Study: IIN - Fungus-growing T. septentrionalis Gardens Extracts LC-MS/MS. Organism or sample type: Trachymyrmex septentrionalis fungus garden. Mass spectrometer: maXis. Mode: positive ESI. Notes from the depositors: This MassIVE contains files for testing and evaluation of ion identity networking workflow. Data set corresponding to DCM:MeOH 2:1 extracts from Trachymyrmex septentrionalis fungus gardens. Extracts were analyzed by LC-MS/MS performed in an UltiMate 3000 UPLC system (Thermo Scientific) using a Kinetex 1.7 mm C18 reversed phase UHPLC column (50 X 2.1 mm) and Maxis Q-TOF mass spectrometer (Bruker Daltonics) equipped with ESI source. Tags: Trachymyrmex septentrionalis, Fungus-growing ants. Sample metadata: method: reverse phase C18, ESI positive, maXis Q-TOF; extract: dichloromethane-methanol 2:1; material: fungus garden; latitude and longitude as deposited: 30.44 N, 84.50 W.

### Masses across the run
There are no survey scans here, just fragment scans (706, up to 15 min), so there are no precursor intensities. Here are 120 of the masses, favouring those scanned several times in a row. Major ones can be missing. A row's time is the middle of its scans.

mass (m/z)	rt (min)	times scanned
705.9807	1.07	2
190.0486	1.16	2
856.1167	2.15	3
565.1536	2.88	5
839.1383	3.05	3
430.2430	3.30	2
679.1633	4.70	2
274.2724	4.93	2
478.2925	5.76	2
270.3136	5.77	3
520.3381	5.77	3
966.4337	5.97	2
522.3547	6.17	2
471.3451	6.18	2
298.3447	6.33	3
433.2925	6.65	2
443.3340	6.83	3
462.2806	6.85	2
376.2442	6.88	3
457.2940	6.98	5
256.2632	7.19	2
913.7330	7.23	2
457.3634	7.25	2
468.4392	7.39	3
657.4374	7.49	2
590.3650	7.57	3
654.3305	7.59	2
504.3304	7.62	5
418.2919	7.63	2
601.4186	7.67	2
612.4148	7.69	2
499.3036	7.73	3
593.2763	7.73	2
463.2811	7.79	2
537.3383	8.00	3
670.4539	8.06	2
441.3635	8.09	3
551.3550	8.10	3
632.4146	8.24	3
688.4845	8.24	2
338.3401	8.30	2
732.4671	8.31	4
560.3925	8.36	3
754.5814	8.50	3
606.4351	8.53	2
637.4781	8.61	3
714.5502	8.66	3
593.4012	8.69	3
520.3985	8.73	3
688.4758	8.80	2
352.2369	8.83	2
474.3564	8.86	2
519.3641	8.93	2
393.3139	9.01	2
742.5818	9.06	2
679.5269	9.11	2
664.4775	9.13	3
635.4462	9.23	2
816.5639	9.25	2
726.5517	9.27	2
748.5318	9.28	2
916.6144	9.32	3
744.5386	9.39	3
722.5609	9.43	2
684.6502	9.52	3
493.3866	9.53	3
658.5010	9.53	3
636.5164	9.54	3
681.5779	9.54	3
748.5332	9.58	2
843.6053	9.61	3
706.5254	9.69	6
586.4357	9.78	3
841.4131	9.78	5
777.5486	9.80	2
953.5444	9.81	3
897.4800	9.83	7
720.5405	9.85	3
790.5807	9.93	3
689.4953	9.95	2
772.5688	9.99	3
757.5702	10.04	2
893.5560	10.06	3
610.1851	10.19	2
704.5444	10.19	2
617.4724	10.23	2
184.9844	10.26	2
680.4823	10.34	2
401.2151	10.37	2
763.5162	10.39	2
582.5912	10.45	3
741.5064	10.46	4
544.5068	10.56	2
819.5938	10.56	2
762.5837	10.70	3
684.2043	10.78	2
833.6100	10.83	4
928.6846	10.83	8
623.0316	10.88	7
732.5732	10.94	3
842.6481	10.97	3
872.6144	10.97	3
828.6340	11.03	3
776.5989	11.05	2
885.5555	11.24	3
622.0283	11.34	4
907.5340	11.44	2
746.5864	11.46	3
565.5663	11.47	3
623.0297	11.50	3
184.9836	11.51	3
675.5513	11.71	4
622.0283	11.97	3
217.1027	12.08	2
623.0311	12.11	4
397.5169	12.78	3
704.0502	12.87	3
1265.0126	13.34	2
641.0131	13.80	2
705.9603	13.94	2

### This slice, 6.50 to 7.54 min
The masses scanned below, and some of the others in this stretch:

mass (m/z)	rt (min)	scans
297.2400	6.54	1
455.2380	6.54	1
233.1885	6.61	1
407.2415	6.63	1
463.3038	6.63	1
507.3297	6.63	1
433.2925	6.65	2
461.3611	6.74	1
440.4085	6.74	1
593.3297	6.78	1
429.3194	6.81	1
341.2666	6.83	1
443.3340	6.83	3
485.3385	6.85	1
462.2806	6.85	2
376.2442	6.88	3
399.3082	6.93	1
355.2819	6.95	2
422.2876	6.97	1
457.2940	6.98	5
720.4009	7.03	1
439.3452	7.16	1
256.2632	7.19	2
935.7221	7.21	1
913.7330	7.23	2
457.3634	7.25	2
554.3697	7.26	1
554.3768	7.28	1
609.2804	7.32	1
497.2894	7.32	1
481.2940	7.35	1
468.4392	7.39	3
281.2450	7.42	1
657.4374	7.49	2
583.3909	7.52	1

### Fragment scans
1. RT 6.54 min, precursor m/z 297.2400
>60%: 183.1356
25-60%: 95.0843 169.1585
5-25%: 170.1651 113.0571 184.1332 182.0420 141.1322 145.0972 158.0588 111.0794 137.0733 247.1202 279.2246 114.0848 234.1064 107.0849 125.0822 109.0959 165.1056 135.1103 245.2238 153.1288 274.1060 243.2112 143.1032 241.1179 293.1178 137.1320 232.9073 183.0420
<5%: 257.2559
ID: Best ion formula, uncertain: C18H33O3+. This spectrum alone may not be enough to confirm it. Much of the strong signal is not assigned to this ion.

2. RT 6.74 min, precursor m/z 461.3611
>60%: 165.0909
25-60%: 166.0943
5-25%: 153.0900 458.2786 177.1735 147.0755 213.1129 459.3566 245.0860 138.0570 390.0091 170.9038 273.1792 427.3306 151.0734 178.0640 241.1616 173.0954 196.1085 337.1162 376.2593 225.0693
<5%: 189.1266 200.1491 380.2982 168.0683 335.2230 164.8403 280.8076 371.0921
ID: Best ion formula, uncertain: C29H49O4+.
Chance of each structure for C29H48O4 [M+H]+: 13'-carboxy-alpha-tocopherol, Cc1c(C)c2c(c(C)c1O)CCC(C)(CCCC(C)CCCC(C)CCCC(C)C(=O)O)O2: 0.23; Cc1c(O)cc2c(c1C)OC(C)(CCCC(C)C(CCC(C)CCCC(C)C)C(=O)O)CC2: 0.05; not listed: 0.72
Annotated peaks: 153.0900 C9H13O2+; 165.0909 C10H13O2+; 173.0954 C12H13O+; 189.1266 C13H17O+; 213.1129 C11H17O4+; 335.2230 C20H31O4+

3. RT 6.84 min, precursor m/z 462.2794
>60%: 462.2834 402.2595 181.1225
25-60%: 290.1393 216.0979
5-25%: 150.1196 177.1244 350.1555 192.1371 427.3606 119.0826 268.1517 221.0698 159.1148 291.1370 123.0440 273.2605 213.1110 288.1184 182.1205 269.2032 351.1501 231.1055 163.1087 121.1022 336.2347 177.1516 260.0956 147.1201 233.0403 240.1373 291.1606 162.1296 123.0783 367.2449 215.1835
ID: Neutral losses: C2H4O2 to 402.2595. Small ions: 121.1022 C9H13+. No formula scored well. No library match.

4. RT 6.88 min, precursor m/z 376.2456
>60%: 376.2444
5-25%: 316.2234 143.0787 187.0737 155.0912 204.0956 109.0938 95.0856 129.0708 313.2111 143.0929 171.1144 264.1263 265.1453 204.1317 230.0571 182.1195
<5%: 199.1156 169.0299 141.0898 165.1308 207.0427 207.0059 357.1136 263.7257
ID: Best ion formula, uncertain: C20H35NNaO4+. A better scan would help confirm this.

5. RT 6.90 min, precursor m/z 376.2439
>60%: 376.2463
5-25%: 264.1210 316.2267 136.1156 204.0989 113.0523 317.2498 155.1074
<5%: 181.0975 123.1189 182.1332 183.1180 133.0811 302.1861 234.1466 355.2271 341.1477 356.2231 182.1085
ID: Best ion formula, uncertain: C20H35NNaO4+. A better scan would help confirm this.
Annotated peaks: 155.1074 C9H15O2+; 183.1180 C14H15+; 204.0989 C10H15NNaO2+; 264.1210 C12H19NNaO4+; 376.2463 C20H35NNaO4+ precursor

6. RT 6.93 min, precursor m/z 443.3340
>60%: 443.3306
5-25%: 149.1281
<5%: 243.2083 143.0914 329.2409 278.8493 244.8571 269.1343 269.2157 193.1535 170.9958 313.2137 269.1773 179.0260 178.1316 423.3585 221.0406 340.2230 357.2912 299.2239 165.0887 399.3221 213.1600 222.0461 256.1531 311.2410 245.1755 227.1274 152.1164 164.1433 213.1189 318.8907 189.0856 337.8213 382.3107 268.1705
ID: Small ions: 164.1433 C11H18N+, 143.0914 C5H11N4O+. No formula scored well. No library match.

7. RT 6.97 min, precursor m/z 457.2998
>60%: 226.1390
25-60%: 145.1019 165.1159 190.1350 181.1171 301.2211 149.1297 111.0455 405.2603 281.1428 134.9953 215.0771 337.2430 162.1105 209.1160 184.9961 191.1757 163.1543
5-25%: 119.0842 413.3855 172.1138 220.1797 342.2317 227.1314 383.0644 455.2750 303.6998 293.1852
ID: Small ions: 163.1543 C6H19N4O+, 145.1019 C11H13+. No formula scored well. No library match.

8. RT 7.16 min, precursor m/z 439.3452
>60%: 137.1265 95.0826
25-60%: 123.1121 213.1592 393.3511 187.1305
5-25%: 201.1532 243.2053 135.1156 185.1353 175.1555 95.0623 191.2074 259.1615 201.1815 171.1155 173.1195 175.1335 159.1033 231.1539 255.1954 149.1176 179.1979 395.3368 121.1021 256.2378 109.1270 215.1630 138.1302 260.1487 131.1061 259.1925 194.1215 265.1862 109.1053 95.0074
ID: Small ions: 149.1176 C7H17O3+, 121.1021 C9H13+. No formula scored well. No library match.

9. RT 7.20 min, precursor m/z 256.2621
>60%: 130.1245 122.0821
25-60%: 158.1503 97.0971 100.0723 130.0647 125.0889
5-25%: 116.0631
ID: Best ion formula, uncertain: C16H34NO+. A better scan would help confirm this.

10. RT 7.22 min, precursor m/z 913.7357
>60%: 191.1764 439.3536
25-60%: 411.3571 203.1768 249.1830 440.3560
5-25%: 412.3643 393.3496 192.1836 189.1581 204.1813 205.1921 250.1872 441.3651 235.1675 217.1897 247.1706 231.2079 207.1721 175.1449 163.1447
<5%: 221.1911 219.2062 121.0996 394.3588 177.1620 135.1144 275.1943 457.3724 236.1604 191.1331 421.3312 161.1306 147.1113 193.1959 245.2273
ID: Best ion formula, uncertain: C60H97O6+. Another ion of the same compound would help confirm this. Much of the strong signal is not assigned to this ion.

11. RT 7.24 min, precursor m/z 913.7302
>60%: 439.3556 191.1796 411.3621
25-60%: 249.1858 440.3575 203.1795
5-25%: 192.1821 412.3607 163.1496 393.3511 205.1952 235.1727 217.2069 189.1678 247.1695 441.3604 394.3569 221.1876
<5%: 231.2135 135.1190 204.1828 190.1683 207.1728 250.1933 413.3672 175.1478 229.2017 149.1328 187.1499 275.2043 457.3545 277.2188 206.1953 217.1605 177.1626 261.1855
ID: The ion is C60H97O6+.
Annotated peaks: 191.1796 C14H23+; 203.1795 C15H23+; 205.1952 C15H25+; 207.1728 C14H23O+; 247.1695 C16H23O2+; 249.1858 C16H25O2+; 393.3511 C29H45+; 411.3621 C29H47O+; 439.3556 C30H47O2+

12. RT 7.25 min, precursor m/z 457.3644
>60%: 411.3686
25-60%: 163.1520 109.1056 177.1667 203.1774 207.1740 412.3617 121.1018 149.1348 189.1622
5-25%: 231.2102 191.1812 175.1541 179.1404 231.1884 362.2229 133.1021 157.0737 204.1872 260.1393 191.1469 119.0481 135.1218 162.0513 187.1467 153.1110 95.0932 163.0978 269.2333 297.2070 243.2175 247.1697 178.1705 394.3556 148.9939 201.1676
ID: Best ion formula, uncertain: C30H49O3+. Much of the strong signal is not assigned to this ion.

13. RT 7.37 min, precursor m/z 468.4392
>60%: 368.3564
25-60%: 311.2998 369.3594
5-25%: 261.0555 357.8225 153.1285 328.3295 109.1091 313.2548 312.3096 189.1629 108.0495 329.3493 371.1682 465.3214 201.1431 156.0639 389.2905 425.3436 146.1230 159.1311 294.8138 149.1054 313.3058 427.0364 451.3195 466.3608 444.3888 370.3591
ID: Best ion formula, uncertain: C29H58NO3+. Much of the strong signal is not assigned to this ion.

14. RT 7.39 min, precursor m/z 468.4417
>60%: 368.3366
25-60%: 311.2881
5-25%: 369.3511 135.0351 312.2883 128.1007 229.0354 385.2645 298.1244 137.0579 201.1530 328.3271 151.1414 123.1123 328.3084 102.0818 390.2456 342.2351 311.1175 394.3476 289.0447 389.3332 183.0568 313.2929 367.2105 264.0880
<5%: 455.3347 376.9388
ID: Best ion formula, uncertain: C29H58NO3+. Much of the strong signal is not assigned to this ion.

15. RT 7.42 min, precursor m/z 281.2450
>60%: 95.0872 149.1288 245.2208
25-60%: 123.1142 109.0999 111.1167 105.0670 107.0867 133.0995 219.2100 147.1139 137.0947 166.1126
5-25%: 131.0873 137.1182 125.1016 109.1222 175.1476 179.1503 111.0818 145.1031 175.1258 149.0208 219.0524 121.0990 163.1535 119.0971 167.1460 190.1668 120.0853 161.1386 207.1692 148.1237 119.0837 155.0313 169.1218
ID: Best ion formula, uncertain: C18H33O2+. Much of the strong signal is not assigned to this ion.

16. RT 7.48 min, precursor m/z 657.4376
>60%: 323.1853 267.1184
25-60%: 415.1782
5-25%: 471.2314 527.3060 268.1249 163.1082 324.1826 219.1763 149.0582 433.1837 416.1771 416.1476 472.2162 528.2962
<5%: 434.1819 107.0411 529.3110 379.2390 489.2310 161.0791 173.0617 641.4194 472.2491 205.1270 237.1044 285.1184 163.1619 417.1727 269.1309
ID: Tentatively CC(C)(C)c1cc(CCC(=O)OCC(CO)(CO)COC(=O)CCc2cc(C(C)(C)C)c(O)c(C(C)(C)C)c2)cc(C(C)(C)C)c1O (C39H60O8, [M+H]+). A better scan would help confirm this.
Chance of each structure for C39H60O8 [M+H]+: CC(C)(C)c1cc(CCC(=O)OCC(CO)(CO)COC(=O)CCc2cc(C(C)(C)C)c(O)c(C(C)(C)C)c2)cc(C(C)(C)C)c1O: 0.51; not listed: 0.49
Annotated peaks: 267.1184 C21H15+; 323.1853 C18H27O5+; 415.1782 C23H27O7+; 433.1837 C23H29O8+

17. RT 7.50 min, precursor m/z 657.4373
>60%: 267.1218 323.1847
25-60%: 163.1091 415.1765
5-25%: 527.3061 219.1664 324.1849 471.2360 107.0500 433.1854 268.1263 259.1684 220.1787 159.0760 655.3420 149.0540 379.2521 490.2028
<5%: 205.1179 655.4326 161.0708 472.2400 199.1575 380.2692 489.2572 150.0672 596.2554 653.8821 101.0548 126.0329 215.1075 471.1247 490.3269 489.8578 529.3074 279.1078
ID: Tentatively CC(C)(C)c1cc(CCC(=O)OCC(CO)(CO)COC(=O)CCc2cc(C(C)(C)C)c(O)c(C(C)(C)C)c2)cc(C(C)(C)C)c1O (C39H60O8, [M+H]+). Class: Benzene and substituted derivatives.
Chance of each structure for C39H60O8 [M+H]+: CC(C)(C)c1cc(CCC(=O)OCC(CO)(CO)COC(=O)CCc2cc(C(C)(C)C)c(O)c(C(C)(C)C)c2)cc(C(C)(C)C)c1O: 0.61; CC(C)(C)c1cc(CCC(=O)OCC(C)(COC(=O)CCc2cc(C(C)(C)C)c(O)c(C(C)(C)C)c2)C(O)O)cc(C(C)(C)C)c1O: 0.07; not listed: 0.32
Annotated peaks: 107.0500 C7H7O+; 259.1684 C17H23O2+; 267.1218 C14H19O5+; 323.1847 C18H27O5+; 415.1765 C23H27O7+; 433.1854 C23H29O8+; 471.2360 C27H35O7+

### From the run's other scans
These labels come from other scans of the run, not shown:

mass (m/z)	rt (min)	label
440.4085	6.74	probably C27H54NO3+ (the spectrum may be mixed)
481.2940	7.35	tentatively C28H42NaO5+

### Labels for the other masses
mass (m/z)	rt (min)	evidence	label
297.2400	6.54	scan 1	tentatively C18H33O3+ (the spectrum may be mixed)
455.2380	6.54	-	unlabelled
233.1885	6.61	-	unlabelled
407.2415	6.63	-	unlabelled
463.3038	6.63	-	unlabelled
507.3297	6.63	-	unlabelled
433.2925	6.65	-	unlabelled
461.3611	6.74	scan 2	tentatively C29H49O4+
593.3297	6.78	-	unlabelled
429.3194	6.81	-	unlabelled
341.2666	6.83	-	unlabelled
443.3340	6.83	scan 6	unlabelled
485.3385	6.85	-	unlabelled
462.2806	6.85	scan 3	unlabelled
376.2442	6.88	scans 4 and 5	tentatively C20H35NNaO4+
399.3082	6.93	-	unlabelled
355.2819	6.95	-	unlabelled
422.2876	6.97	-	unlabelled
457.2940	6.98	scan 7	unlabelled
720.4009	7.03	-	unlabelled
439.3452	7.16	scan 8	unlabelled
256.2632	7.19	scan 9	tentatively C16H34NO+
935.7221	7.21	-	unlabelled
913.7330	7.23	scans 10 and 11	tentatively C60H97O6+ (the spectrum may be mixed)
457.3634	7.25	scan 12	tentatively C30H49O3+ (the spectrum may be mixed)
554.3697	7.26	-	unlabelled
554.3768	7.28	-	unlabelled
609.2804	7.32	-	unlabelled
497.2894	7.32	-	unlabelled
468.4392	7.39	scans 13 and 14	tentatively C29H58NO3+ (the spectrum may be mixed)
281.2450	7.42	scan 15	tentatively C18H33O2+ (the spectrum may be mixed)
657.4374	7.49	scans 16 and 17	tentatively CC(C)(C)c1cc(CCC(=O)OCC(CO)(CO)COC(=O)CCc2cc(C(C)(C)C)c(O)c(C(C)(C)C)c2)cc(C(C)(C)C)c1O, C39H60O8 [M+H]+, usually a lab contaminant
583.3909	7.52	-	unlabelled